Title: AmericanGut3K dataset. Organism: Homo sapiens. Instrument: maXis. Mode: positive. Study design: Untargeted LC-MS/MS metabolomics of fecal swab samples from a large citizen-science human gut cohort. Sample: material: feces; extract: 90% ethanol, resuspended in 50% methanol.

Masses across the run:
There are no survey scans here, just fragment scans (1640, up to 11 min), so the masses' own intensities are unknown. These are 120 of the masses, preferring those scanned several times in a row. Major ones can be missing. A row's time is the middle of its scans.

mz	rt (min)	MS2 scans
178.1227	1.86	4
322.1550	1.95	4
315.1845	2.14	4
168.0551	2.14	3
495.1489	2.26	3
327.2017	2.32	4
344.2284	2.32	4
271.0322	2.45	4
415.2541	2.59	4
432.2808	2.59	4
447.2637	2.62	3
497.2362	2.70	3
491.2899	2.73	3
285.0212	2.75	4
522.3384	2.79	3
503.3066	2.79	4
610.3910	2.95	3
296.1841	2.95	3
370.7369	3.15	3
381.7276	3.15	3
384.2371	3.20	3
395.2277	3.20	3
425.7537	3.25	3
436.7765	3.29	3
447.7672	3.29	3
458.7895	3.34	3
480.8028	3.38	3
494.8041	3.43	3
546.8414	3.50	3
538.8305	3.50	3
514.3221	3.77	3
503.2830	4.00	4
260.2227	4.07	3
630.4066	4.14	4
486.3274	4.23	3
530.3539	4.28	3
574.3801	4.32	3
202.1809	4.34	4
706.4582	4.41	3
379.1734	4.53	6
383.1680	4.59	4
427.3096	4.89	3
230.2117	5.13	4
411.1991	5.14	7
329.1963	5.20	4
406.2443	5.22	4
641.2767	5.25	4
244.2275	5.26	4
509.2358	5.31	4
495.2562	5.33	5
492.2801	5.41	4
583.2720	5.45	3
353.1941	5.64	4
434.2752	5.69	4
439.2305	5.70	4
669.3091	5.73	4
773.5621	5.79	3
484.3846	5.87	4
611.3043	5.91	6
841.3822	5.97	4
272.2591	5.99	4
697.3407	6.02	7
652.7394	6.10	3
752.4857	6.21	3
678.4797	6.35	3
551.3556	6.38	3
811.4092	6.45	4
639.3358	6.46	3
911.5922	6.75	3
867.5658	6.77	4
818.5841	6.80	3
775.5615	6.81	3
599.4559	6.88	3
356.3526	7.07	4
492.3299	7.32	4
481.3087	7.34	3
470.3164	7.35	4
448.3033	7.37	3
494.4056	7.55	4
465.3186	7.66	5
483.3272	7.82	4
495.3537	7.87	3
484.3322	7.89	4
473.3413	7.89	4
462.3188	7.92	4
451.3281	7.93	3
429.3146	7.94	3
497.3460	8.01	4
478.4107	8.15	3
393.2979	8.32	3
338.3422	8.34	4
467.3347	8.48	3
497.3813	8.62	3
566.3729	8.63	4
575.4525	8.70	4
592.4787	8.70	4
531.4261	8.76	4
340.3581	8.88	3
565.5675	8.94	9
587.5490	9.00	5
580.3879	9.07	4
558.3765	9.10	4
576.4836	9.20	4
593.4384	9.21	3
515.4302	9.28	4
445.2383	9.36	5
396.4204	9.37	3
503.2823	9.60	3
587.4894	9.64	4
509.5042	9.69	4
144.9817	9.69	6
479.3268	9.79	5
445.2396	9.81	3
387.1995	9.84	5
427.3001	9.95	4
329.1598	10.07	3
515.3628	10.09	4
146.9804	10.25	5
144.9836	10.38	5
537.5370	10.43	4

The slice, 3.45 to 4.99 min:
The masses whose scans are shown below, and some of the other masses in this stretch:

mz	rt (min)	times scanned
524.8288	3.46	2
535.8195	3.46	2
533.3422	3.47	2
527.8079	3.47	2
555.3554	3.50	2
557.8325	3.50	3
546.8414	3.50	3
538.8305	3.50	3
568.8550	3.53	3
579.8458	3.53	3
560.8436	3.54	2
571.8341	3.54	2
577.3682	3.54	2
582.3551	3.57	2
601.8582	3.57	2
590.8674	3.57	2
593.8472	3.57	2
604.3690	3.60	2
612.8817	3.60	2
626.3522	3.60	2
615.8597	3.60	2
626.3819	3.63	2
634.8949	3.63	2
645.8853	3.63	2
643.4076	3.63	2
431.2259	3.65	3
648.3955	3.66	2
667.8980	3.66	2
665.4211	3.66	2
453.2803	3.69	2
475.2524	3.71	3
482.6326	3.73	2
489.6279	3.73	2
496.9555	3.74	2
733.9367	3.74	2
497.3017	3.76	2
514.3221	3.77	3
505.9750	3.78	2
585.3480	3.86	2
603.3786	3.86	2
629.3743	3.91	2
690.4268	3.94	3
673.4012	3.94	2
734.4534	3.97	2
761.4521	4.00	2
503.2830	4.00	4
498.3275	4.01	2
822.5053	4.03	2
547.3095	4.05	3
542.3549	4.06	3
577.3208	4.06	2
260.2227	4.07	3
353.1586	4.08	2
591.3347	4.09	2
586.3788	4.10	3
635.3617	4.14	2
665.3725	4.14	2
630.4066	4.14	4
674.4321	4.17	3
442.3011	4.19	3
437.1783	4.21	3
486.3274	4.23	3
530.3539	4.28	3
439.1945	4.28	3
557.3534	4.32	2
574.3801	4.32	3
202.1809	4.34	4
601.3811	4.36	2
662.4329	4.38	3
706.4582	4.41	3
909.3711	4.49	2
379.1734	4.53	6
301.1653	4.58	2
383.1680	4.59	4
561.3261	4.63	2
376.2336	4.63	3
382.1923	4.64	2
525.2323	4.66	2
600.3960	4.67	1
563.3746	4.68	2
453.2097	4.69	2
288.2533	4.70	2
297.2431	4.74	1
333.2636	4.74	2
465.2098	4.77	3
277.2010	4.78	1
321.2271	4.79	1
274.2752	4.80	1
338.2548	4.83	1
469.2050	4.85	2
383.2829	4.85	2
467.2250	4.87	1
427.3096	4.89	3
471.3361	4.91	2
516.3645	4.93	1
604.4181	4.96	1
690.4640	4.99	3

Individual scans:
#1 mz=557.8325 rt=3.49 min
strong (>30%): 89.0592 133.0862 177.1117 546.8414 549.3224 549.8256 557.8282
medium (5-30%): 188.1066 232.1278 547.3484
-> Small ions: 89.0592 C4H9O2+. No confident formula. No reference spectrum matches.

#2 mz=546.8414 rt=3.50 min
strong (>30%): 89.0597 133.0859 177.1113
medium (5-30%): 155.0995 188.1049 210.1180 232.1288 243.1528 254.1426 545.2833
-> Small ions: 89.0597 C4H9O2+. No confident formula. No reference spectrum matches.

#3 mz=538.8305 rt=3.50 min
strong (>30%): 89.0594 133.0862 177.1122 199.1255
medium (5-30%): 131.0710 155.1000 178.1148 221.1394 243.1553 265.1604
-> Small ions: 131.0710 C6H11O3+, 89.0594 C4H9O2+. No confident formula. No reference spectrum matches.

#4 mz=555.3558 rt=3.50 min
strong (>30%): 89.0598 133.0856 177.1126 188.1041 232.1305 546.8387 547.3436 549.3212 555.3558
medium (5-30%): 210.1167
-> Small ions: 89.0598 C4H9O2+. No confident formula. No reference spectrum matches.

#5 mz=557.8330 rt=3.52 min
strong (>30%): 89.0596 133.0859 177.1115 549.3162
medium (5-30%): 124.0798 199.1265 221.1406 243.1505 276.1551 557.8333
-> Small ions: 89.0596 C4H9O2+. No confident formula. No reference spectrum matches.

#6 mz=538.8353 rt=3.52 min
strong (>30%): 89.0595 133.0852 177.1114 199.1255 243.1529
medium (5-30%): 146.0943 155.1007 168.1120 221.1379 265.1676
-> Small ions: 89.0595 C4H9O2+. No confident formula. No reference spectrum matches.

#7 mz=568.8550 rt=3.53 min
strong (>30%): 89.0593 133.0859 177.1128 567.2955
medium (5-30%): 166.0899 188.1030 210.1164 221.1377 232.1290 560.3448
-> Small ions: 89.0593 C4H9O2+. No confident formula. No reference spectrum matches.

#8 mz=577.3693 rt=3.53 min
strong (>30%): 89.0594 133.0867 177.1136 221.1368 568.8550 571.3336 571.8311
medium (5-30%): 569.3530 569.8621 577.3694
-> Small ions: 89.0594 C4H9O2+. No confident formula. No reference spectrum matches.

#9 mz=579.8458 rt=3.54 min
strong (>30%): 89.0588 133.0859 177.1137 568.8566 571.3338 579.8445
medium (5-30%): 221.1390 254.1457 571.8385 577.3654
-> Small ions: 89.0588 C4H9O2+. No confident formula. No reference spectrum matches.

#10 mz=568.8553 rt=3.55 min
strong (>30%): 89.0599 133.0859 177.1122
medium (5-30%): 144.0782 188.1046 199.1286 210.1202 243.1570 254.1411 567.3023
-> Small ions: 89.0599 C4H9O2+. No confident formula. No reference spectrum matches.

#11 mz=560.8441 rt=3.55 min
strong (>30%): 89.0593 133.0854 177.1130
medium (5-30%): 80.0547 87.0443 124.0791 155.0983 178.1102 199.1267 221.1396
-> Small ions: 89.0593 C4H9O2+, 87.0443 C4H7O2+. No confident formula. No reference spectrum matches.

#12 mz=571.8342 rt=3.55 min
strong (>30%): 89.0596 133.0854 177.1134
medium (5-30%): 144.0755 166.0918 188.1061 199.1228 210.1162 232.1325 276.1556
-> Small ions: 144.0755 C5H10N3O2+, 89.0596 C4H9O2+. No confident formula. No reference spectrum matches.

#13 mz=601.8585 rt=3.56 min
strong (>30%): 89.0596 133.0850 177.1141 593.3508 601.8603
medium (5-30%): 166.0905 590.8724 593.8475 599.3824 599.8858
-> Small ions: 89.0596 C4H9O2+. No confident formula. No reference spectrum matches.

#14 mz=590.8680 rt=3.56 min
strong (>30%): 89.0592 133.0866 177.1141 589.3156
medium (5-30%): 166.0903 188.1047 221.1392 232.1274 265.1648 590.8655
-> Small ions: 89.0592 C4H9O2+. No confident formula. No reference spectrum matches.

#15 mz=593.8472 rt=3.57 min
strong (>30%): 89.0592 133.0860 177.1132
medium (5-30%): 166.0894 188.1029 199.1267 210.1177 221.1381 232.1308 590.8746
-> Small ions: 89.0592 C4H9O2+. No confident formula. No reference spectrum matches.

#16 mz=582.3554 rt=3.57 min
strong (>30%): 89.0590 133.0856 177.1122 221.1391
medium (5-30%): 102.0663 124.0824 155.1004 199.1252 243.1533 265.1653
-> Small ions: 89.0590 C4H9O2+. No confident formula. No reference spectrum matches.

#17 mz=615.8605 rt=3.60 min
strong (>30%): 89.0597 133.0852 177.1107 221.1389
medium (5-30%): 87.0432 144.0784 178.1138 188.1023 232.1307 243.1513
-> Small ions: 89.0597 C4H9O2+, 87.0432 C4H7O2+. No confident formula. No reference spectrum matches.

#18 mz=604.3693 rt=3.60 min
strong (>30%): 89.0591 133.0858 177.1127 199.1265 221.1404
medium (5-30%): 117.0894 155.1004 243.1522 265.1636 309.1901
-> Best ion formula, uncertain: C30H54NO11+. A better scan would help confirm this. Estimated probability 0.89.
Peak formulas, by exact mass: 89.0591 = C4H9O2+ | 221.1404 = C13H19NO2+• | 265.1636 = C12H25O6+ | 309.1901 = C14H29O7+

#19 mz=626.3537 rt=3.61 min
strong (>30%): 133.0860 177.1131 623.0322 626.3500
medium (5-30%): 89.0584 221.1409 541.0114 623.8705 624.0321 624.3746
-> Best ion formula, uncertain: C30H53NNaO11+. Another ion of the same compound would help confirm this. Much of the strong signal is not assigned to this ion.

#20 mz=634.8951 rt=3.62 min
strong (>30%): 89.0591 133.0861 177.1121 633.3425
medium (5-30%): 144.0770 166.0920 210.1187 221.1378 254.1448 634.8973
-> Small ions: 89.0591 C4H9O2+. No confident formula. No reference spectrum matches.

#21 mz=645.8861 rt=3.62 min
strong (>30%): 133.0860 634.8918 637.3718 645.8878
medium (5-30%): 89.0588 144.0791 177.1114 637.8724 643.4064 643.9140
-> Small ions: 89.0588 C4H9O2+. No confident formula. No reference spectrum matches.

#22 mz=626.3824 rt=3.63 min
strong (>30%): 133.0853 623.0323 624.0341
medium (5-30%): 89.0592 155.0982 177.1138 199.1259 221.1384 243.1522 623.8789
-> Small ions: 89.0592 C4H9O2+. No confident formula. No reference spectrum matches.

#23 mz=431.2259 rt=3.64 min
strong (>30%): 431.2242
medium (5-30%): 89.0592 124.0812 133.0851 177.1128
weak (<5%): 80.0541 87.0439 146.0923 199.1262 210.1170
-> Ion C19H36NaO9+, likely [M+Na]+ of C19H36O9; structure open. Another ion of the same compound would help confirm this. Estimated probability 0.82.
Peak formulas, by exact mass: 87.0439 = C4H7O2+ | 89.0592 = C4H9O2+ | 431.2242 = precursor

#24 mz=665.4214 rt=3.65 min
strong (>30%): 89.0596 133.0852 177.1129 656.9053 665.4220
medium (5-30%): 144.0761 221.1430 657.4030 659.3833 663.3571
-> Best ion formula, uncertain: C32H66KO11+. A better scan would help confirm this.

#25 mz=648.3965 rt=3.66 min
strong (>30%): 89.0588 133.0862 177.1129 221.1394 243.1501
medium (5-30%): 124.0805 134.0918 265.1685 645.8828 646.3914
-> Best ion formula, uncertain: C32H58NO12+. A better scan would help confirm this. Estimated probability 0.83.
Peak formulas, by exact mass: 89.0588 = C4H9O2+ | 221.1394 = C13H19NO2+•

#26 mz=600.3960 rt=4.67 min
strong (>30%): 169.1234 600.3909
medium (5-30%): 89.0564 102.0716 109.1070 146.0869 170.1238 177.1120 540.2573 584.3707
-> No confident formula. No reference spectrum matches.

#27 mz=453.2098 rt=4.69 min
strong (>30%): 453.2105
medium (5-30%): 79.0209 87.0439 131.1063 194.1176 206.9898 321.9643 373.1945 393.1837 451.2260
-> Best ion formula, uncertain: C21H34NaO9+. A better scan would help confirm this.

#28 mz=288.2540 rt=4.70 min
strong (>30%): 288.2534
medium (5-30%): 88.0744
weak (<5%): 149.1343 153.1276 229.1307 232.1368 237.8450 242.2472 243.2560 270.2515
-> Ion C16H34NO3+, likely [M+H]+ of C16H33NO3; structure open.

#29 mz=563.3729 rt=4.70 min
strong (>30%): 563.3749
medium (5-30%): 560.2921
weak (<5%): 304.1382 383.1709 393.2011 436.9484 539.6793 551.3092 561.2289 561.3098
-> Best ion formula, uncertain: C27H56NaO10+. Another ion of the same compound would help confirm this.

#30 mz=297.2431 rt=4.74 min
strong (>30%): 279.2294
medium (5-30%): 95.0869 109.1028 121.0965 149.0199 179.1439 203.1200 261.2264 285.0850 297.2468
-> Ion formula C18H33O3+; adduct and structure open. A better scan would help confirm this.

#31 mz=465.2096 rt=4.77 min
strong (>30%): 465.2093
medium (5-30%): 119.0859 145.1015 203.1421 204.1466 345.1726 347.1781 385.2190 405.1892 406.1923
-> Best ion formula, uncertain: C22H34NaO9+.

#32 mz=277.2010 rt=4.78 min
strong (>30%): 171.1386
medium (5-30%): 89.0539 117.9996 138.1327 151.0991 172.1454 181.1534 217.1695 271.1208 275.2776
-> [M+H]+ of C14H28O5; best candidate, uncertain: 2-[2-(2-hydroxyethoxy)ethoxy]ethyl octanoate, CCCCCCCC(=O)OCCOCCOCCO. Estimated probability 0.65. Class: Fatty Acyls.
Structure candidates for C14H28O5 [M+H]+, most likely first: 0.65 2-[2-(2-hydroxyethoxy)ethoxy]ethyl octanoate, CCCCCCCC(=O)OCCOCCOCCO | 0.04 2-[2-(2-hydroxyethoxy)ethoxy]ethyl 2-ethylhexanoate, CCCCC(CC)C(=O)OCCOCCOCCO | 0.31 not listed
Peak formulas, by exact mass: 171.1386 = C10H19O2+

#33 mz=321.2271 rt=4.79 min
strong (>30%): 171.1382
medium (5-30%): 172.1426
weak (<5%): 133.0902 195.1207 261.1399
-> [M+H]+ of C16H32O6, probably 2-[2-[2-(2-hydroxyethoxy)ethoxy]ethoxy]ethyl octanoate, CCCCCCCC(=O)OCCOCCOCCOCCO. Estimated probability 0.81. Class: Fatty Acyls.
Structure candidates for C16H32O6 [M+H]+, most likely first: 0.81 2-[2-[2-(2-hydroxyethoxy)ethoxy]ethoxy]ethyl octanoate, CCCCCCCC(=O)OCCOCCOCCOCCO | 0.19 not listed
Peak formulas, by exact mass: 171.1382 = C10H19O2+ (*CCOC(=O)CCCCCCC)

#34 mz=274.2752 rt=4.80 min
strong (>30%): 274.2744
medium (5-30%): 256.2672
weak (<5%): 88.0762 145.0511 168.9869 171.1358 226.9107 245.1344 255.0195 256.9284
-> Best ion formula, uncertain: C16H36NO2+. A better scan would help confirm this.

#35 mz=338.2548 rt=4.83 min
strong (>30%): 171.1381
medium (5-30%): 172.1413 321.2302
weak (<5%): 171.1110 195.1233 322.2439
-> Appears at about the same time as scan 33, and together they fit one molecule, C16H32O6, as [M+H]+ there and [M+NH4]+ here. So this ion is probably C16H36NO6+.
Peak formulas, by exact mass: 171.1381 = C10H19O2+

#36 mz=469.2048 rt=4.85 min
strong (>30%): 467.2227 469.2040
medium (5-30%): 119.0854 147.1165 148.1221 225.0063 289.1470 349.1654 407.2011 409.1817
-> Best ion formula, uncertain: C21H34NaO10+. A better scan would help confirm this. Estimated probability 0.80.
Peak formulas, by exact mass: 119.0854 = C9H11+ | 147.1165 = C11H15+ | 349.1654 = C19H25O6+ | 407.2011 = C20H32NaO7+ | 409.1817 = C19H30NaO8+ | 469.2040 = precursor

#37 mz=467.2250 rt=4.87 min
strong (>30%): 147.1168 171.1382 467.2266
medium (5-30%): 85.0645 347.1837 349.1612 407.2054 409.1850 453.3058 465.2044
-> Best ion formula, uncertain: C22H36NaO9+. A better scan would help confirm this. Estimated probability 0.75.
Peak formulas, by exact mass: 85.0645 = C5H9O+ | 147.1168 = C11H15+ | 171.1382 = C10H19O2+ | 349.1612 = C17H26NaO6+ | 467.2266 = precursor

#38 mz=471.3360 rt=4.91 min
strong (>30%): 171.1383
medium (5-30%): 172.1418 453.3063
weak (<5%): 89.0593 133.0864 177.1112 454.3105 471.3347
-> Small ions: 171.1383 C10H19O2+. Formula candidates: C24H47N4O3S+ 0.17. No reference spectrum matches.

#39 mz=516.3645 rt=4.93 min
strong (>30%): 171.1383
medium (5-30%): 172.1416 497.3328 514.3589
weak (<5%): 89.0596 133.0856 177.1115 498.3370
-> Small ions: 171.1383 C10H19O2+. Formula candidates: C26H50N3O7+ 0.16. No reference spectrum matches.

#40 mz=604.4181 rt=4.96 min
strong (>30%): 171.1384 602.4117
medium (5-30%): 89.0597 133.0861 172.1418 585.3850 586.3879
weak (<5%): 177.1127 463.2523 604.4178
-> Small ions: 171.1384 C10H19O2+, 89.0597 C4H9O2+. No confident formula. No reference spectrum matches.

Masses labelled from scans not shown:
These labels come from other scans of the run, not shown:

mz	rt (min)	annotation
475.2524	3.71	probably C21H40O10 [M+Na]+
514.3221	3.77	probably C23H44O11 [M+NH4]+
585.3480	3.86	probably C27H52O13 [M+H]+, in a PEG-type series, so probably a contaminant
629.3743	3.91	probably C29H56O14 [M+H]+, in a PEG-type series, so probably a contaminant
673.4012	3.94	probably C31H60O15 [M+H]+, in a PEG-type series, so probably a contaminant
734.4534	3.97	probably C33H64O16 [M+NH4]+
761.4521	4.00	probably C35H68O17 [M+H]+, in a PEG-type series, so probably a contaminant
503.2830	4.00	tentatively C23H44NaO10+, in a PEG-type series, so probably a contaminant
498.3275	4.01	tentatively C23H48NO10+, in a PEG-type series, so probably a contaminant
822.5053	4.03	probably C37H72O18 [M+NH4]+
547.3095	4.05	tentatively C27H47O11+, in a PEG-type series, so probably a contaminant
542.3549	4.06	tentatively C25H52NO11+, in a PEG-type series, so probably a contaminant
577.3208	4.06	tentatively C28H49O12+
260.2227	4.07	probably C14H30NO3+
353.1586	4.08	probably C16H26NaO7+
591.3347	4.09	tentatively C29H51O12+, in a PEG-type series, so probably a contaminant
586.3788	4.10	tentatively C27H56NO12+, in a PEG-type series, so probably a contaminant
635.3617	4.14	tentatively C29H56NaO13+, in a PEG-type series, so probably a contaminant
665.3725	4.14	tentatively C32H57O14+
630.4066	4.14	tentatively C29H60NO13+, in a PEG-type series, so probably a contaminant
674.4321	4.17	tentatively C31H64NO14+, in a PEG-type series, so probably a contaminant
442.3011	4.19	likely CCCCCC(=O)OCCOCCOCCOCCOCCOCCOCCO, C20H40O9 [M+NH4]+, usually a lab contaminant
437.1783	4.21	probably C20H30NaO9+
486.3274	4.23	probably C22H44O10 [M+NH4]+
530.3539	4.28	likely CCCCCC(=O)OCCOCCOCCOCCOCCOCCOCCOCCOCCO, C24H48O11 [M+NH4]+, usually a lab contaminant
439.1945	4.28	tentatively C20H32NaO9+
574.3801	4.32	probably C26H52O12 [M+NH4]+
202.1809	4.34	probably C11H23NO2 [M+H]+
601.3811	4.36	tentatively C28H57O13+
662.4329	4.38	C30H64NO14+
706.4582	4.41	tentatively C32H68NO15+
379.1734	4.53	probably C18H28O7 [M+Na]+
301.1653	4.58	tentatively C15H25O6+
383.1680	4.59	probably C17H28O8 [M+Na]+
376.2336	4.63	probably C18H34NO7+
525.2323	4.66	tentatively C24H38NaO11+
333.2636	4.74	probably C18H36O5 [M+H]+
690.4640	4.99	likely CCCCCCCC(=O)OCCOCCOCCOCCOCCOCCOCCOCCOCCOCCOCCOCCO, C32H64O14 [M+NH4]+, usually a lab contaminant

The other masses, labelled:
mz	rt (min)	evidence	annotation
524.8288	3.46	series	likely an ethoxylated polymer, one of a series 44.026 Da apart in neutral mass
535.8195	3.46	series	likely an ethoxylated polymer, one of a series 44.026 Da apart in neutral mass
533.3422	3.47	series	likely an ethoxylated polymer, one of a series 44.026 Da apart in neutral mass
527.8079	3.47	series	likely an ethoxylated polymer, one of a series 44.026 Da apart in neutral mass
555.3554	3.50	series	likely an ethoxylated polymer, one of a series 44.026 Da apart in neutral mass
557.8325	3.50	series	likely an ethoxylated polymer, one of a series 44.026 Da apart in neutral mass
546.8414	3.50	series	likely an ethoxylated polymer, one of a series 44.026 Da apart in neutral mass
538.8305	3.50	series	likely an ethoxylated polymer, one of a series 44.026 Da apart in neutral mass
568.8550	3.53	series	likely an ethoxylated polymer, one of a series 44.026 Da apart in neutral mass
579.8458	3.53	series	likely an ethoxylated polymer, one of a series 44.026 Da apart in neutral mass
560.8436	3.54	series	likely an ethoxylated polymer, one of a series 44.026 Da apart in neutral mass
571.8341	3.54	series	likely an ethoxylated polymer, one of a series 44.026 Da apart in neutral mass
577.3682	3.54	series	likely an ethoxylated polymer, one of a series 44.026 Da apart in neutral mass
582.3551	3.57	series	likely an ethoxylated polymer, one of a series 44.026 Da apart in neutral mass
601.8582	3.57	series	likely an ethoxylated polymer, one of a series 44.026 Da apart in neutral mass
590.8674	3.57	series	likely an ethoxylated polymer, one of a series 44.026 Da apart in neutral mass
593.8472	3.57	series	likely an ethoxylated polymer, one of a series 44.026 Da apart in neutral mass
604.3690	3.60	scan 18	tentatively C30H54NO11+, in a PEG-type series, so probably a contaminant
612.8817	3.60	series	likely an ethoxylated polymer, one of a series 44.026 Da apart in neutral mass
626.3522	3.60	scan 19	tentatively C30H53NNaO11+ (the spectrum may be mixed)
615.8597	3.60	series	likely an ethoxylated polymer, one of a series 44.026 Da apart in neutral mass
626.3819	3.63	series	likely an ethoxylated polymer, one of a series 44.026 Da apart in neutral mass
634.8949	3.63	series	likely an ethoxylated polymer, one of a series 44.026 Da apart in neutral mass
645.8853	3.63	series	likely an ethoxylated polymer, one of a series 44.026 Da apart in neutral mass
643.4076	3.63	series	likely an ethoxylated polymer, one of a series 44.026 Da apart in neutral mass
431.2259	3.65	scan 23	probably C19H36O9 [M+Na]+
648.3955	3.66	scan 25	tentatively C32H58NO12+, in a PEG-type series, so probably a contaminant
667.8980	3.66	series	likely an ethoxylated polymer, one of a series 44.026 Da apart in neutral mass
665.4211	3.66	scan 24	tentatively C32H66KO11+
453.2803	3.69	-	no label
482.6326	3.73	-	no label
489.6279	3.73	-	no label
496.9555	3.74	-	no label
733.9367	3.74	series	likely an ethoxylated polymer, one of a series 44.026 Da apart in neutral mass
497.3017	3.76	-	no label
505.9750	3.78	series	likely an ethoxylated polymer, one of a series 44.026 Da apart in neutral mass
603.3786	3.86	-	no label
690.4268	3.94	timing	probably [M+NH4]+ of the molecule that gives 673.4012 (C31H60O15), in a PEG-type series, so probably a contaminant
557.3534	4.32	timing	probably [M+H]+ of the molecule that gives 574.3801 (C26H52O12)
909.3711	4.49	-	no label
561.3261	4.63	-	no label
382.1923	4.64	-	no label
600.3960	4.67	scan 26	no label
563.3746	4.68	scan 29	tentatively C27H56NaO10+
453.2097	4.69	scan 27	tentatively C21H34NaO9+
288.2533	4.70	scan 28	probably C16H33NO3 [M+H]+
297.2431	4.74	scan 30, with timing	probably [M+H-2H2O]+ of the molecule that gives 333.2636 (C18H36O5)
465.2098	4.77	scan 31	tentatively C22H34NaO9+
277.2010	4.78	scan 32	tentatively 2-[2-(2-hydroxyethoxy)ethoxy]ethyl octanoate, C14H28O5 [M+H]+, usually a lab contaminant
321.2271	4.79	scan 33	likely 2-[2-[2-(2-hydroxyethoxy)ethoxy]ethoxy]ethyl octanoate, C16H32O6 [M+H]+, usually a lab contaminant
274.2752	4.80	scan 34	tentatively C16H36NO2+
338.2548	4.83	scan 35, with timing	probably [M+NH4]+ of the molecule that gives 321.2271 (C16H32O6), usually a lab contaminant
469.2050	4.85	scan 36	tentatively C21H34NaO10+
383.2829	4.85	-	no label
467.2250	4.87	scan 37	tentatively C22H36NaO9+
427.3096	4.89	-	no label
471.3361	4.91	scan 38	no label
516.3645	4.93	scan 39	no label
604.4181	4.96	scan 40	no label

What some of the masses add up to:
- At 3.94 min, 2 masses probably come from one molecule, C31H60O15, in a PEG-type series, so probably a contaminant: 673.4012 [M+H]+ and 690.4268 [M+NH4]+.
- At 4.32 min, 2 masses probably come from one molecule, C26H52O12: 574.3801 [M+NH4]+ and 557.3534 [M+H]+.
- At 4.74 min, 2 masses probably come from one molecule, C18H36O5: 333.2636 [M+H]+ and 297.2431 [M+H-2H2O]+.
- At 4.79 min, 2 masses probably come from one molecule, likely 2-[2-[2-(2-hydroxyethoxy)ethoxy]ethoxy]ethyl octanoate (C16H32O6), usually a lab contaminant: 321.2271 [M+H]+ and 338.2548 [M+NH4]+.